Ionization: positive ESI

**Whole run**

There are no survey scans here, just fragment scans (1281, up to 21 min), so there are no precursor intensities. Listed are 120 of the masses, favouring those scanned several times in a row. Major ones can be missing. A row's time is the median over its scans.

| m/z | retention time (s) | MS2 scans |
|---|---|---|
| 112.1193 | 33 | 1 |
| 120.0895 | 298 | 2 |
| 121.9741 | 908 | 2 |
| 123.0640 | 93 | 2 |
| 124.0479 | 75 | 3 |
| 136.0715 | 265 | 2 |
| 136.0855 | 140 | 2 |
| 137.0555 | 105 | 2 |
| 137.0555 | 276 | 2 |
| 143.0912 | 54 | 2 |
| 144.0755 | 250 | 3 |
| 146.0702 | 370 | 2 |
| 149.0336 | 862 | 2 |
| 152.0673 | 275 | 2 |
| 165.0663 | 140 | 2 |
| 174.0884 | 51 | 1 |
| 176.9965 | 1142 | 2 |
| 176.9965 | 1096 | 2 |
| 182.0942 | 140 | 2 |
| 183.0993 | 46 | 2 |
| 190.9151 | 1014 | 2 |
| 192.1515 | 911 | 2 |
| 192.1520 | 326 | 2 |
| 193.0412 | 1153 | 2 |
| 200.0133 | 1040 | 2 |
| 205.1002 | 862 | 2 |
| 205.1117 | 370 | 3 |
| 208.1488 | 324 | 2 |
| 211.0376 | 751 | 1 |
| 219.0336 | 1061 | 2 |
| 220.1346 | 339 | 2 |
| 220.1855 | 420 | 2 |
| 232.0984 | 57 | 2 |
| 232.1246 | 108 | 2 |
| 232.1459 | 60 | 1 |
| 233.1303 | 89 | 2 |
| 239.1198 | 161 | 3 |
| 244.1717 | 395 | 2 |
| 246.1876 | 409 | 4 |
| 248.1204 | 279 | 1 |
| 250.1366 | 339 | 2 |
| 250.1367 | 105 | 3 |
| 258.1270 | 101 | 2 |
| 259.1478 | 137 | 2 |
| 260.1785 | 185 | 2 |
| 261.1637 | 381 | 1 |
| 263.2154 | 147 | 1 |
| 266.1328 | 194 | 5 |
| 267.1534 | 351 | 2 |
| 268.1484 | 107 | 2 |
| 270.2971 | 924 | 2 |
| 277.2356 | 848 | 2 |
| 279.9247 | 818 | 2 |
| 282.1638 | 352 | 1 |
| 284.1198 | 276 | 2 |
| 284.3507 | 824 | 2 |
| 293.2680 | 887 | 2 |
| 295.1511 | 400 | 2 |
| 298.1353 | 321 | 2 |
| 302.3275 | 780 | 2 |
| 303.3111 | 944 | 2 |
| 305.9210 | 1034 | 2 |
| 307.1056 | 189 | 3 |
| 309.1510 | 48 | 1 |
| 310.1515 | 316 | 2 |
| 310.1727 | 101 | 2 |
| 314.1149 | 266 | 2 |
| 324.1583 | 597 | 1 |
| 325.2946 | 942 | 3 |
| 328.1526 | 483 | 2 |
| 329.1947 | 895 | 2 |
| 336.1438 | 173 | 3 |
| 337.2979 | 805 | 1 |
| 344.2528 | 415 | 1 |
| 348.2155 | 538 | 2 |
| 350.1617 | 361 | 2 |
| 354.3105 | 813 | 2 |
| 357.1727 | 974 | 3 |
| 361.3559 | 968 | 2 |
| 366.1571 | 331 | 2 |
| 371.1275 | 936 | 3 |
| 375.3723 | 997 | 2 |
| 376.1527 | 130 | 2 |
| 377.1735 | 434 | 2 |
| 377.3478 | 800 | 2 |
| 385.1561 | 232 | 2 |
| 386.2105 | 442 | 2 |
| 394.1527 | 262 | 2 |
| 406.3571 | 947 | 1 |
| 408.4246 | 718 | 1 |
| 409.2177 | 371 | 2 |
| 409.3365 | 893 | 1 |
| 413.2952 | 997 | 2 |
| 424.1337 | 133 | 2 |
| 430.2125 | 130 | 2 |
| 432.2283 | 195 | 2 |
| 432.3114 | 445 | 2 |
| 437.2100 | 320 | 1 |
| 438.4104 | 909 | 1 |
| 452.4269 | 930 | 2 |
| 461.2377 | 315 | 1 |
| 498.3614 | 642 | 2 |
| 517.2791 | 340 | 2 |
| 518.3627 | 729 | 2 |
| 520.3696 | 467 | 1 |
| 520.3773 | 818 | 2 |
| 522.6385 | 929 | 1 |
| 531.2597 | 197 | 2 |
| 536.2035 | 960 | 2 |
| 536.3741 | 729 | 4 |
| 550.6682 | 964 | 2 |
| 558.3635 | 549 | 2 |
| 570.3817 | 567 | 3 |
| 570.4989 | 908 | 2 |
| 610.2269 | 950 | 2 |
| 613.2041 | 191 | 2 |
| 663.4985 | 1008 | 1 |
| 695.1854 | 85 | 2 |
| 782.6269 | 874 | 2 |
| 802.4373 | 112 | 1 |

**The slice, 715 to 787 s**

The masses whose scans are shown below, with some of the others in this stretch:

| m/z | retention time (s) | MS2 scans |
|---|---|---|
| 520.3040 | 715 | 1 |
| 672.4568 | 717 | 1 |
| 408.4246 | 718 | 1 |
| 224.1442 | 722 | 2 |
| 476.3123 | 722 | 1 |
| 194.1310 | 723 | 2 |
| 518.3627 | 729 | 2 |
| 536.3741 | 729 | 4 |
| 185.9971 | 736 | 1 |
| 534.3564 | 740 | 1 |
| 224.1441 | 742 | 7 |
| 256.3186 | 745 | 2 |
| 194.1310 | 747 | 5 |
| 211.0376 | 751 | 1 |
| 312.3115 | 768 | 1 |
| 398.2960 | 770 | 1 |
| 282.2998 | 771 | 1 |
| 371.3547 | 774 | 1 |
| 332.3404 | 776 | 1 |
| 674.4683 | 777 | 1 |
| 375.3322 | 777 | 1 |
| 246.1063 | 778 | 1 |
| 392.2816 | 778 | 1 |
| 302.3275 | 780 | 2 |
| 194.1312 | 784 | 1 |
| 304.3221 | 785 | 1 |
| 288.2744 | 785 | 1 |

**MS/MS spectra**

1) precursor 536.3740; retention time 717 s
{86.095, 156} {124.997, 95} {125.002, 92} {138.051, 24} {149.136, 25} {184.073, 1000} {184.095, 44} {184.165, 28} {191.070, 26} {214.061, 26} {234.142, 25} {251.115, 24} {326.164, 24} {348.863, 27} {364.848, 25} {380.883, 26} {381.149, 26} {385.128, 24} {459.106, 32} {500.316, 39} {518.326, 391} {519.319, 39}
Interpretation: C27H55NO7P+; most likely C27H54NO7P as [M+H]+. No structure assigned.

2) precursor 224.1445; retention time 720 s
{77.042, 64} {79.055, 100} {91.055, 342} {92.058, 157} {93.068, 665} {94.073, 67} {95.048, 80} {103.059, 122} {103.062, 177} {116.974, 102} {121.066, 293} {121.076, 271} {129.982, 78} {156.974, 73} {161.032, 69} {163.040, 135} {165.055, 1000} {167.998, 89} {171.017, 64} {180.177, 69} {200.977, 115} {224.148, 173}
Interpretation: Formula candidates: C8H22N3O2S+, score 0.12. Small ions: 79.055 C6H7+.

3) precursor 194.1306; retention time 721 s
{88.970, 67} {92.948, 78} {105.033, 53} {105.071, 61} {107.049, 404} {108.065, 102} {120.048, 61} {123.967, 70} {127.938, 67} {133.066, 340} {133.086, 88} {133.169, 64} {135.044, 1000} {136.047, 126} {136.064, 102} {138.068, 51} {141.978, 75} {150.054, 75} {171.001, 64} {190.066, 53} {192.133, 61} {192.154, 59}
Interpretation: Composition C10H16N3O+; not identified further. A better scan would help confirm this.

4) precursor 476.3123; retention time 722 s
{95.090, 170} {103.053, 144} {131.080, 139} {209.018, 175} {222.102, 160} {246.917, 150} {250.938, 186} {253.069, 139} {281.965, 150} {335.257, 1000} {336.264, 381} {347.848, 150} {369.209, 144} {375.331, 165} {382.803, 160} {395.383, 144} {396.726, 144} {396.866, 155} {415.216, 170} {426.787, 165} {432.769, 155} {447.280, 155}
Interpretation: Formula candidates: C22H48NNaO6P+, score 0.09. Small ions: 131.080 C5H11N2O2+.

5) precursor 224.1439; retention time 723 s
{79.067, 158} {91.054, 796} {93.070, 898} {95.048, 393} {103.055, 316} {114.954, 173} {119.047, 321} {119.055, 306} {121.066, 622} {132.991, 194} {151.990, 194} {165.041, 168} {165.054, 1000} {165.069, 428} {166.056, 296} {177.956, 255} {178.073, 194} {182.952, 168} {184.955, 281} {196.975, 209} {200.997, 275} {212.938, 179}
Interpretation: Mass differences fit C3H9N to 165.069.

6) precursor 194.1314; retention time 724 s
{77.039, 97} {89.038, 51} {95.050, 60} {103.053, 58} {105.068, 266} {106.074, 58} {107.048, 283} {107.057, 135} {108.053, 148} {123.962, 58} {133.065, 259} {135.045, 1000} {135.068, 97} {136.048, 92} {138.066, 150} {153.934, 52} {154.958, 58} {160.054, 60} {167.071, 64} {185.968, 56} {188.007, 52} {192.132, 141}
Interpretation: Composition C10H16N3O+; not identified further. A better scan would help confirm this. Much of the strong signal is not assigned to this ion.

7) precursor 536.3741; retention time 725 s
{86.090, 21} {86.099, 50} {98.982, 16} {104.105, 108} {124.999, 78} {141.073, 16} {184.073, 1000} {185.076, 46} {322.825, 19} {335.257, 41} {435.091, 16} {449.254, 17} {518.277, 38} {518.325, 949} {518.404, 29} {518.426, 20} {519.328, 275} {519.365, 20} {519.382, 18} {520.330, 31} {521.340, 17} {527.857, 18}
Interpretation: Composition C27H55NO7P+; not identified further. A better scan would help confirm this.

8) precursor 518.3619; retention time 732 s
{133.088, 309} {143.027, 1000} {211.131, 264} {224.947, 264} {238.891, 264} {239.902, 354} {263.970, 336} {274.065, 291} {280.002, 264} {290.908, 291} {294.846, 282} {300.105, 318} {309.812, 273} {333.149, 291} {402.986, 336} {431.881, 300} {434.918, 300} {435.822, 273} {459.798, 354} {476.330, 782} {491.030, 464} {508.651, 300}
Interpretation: Tentative composition C27H53NO6P+. Another ion of the same compound would help confirm this. Much of the strong signal is not assigned to this ion.

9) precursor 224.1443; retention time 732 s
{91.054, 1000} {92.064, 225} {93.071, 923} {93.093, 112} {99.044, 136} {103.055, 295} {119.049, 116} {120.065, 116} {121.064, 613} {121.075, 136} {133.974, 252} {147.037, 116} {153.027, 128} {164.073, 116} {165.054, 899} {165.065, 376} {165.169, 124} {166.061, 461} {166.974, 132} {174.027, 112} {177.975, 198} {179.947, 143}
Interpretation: Small ions: 93.071 C7H9+.

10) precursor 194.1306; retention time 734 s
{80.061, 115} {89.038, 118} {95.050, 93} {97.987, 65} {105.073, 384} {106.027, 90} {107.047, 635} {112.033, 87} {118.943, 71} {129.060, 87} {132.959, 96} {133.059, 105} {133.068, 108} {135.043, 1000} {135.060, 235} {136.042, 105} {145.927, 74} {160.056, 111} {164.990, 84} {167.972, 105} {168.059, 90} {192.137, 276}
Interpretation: Composition C10H16N3O+; not identified further. A better scan would help confirm this.

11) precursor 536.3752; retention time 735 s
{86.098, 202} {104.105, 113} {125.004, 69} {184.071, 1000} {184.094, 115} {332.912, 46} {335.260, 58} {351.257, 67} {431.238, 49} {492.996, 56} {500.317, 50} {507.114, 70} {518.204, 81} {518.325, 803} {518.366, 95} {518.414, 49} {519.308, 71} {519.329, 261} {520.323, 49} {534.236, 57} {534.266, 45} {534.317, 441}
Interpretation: C27H55NO7P+; most likely C27H54NO7P as [M+H]+. No structure assigned.

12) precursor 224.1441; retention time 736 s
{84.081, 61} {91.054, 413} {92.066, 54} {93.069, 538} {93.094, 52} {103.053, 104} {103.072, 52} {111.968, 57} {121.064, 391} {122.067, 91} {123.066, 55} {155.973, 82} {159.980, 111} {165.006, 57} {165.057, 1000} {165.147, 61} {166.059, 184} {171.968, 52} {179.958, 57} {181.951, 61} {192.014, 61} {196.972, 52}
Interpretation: Formula candidates: C16H18N+, score 0.79. Top candidate: [M+H]+ of C16H17N. Small ions: 84.081 C5H10N+.

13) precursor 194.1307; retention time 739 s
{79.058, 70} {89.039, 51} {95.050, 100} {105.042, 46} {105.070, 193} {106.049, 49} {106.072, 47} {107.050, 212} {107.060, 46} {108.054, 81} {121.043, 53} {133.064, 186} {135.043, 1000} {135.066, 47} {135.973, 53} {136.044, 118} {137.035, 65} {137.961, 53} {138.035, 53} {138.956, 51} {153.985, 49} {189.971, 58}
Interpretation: Composition C10H16N3O+; not identified further. A better scan would help confirm this.

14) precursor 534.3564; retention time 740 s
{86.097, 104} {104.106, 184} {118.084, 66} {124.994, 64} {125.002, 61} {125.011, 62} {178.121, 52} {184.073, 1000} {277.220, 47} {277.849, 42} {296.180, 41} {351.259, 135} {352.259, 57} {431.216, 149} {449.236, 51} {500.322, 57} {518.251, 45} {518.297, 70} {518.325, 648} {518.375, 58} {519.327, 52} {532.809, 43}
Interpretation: Tentative composition C27H53NO7P+. Class: Glycerophospholipids.

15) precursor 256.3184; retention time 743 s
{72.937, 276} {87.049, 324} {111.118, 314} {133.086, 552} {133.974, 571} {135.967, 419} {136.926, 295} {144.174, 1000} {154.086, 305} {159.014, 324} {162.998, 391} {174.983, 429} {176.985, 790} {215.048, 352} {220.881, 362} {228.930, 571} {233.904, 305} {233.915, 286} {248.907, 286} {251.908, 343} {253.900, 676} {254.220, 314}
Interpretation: No confident match or formula.

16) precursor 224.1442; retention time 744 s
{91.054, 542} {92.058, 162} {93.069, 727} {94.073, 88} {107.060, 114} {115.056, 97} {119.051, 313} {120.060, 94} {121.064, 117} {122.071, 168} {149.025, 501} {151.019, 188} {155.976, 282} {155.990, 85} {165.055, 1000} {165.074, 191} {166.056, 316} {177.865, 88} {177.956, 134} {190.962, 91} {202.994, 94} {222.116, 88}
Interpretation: Formula candidates: C8H22N3O2S+, score 0.08.

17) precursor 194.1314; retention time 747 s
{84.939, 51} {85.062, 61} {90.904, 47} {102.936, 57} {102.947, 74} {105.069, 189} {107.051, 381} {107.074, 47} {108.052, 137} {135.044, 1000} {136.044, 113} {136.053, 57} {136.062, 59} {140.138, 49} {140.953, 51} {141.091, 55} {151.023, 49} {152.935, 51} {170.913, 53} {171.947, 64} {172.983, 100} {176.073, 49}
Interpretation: Composition C10H16N3O+; not identified further. A better scan would help confirm this. Much of the strong signal is not assigned to this ion.

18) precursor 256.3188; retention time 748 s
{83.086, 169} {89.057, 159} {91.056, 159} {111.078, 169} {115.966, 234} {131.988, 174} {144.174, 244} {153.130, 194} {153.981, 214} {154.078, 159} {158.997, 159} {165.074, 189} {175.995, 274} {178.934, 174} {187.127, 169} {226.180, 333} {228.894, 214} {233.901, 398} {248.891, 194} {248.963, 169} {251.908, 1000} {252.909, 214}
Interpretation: Not annotated.

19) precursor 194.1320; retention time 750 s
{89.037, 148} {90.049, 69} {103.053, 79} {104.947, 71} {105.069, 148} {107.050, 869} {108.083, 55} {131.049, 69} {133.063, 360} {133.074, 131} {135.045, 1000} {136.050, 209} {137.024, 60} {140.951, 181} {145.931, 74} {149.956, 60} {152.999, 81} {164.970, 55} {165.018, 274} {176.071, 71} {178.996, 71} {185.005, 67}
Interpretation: Composition C10H16N3O+; not identified further. A better scan would help confirm this.

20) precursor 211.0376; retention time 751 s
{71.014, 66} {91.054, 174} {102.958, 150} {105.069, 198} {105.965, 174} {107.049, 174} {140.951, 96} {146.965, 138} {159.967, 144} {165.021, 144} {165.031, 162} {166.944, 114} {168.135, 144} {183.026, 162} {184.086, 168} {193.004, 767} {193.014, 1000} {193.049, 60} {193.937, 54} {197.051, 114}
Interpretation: Mass differences fit CH2O2 to 165.031. Small ions: 71.014 C3H3O2+.

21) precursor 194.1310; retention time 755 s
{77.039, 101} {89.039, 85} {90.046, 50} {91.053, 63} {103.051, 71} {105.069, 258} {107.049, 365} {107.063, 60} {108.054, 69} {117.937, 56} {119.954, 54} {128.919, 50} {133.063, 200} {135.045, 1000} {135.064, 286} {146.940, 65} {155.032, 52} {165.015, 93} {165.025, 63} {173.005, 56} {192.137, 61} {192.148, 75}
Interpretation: Composition C10H16N3O+; not identified further. A better scan would help confirm this. Much of the strong signal is not assigned to this ion.

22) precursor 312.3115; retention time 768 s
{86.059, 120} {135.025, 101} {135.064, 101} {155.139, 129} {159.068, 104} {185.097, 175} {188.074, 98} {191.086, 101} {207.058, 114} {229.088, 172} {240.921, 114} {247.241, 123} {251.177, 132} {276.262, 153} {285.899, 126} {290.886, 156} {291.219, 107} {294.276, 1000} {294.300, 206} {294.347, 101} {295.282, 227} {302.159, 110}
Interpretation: Mass differences fit H2O to 294.300. Small ions: 86.059 C4H8NO+.

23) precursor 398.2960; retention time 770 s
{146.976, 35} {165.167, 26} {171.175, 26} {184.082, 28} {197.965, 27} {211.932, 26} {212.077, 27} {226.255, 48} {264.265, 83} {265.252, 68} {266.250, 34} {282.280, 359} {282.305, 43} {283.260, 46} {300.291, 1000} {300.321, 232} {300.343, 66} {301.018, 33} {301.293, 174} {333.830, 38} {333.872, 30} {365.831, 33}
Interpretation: Tentative composition C22H40NO5+. A better scan would help confirm this.

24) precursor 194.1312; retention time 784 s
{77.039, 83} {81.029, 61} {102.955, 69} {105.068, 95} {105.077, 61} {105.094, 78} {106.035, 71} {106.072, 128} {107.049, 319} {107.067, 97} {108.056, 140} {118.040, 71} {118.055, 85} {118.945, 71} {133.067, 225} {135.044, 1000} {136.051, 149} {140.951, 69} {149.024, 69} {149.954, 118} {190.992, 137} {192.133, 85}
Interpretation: Tentative composition C10H16N3O+. This spectrum alone may not be enough to confirm it. Much of the strong signal is not assigned to this ion.

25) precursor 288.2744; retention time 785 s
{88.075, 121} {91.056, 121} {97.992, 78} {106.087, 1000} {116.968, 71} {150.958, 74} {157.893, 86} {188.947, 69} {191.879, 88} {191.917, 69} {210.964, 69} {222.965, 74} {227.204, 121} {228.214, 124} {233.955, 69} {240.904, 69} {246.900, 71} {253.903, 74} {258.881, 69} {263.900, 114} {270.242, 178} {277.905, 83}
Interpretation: Small ions: 88.075 C4H10NO+.

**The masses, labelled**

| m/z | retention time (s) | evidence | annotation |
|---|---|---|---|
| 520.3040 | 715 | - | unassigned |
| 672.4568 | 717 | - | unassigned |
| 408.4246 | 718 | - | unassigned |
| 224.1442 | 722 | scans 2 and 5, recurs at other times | unassigned (perhaps background, or a peak's tail) |
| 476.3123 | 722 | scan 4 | unassigned |
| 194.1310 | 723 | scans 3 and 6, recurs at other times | probably C10H16N3O+ (perhaps background, or a peak's tail) |
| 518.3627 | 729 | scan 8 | tentatively C27H53NO6P+ (the spectrum may be mixed) |
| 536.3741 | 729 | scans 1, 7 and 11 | probably C27H54NO7P [M+H]+ |
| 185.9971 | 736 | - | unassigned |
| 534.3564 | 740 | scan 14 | tentatively C27H53NO7P+ |
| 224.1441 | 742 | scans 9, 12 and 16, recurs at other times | unassigned (perhaps background, or a peak's tail) |
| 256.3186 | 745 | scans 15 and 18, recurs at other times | unassigned (perhaps background, or a peak's tail) |
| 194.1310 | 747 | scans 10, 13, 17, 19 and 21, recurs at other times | probably C10H16N3O+ (perhaps background, or a peak's tail) |
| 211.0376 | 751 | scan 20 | unassigned |
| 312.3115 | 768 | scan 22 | unassigned |
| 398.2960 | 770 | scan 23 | tentatively C22H40NO5+ |
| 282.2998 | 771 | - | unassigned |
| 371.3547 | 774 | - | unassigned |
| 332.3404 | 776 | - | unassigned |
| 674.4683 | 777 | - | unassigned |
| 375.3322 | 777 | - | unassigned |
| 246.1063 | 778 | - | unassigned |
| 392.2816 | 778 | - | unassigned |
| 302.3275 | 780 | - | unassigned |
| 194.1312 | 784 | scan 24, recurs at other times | tentatively C10H16N3O+ (the spectrum may be mixed) (perhaps background, or a peak's tail) |
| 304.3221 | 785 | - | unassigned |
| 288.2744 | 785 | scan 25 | unassigned |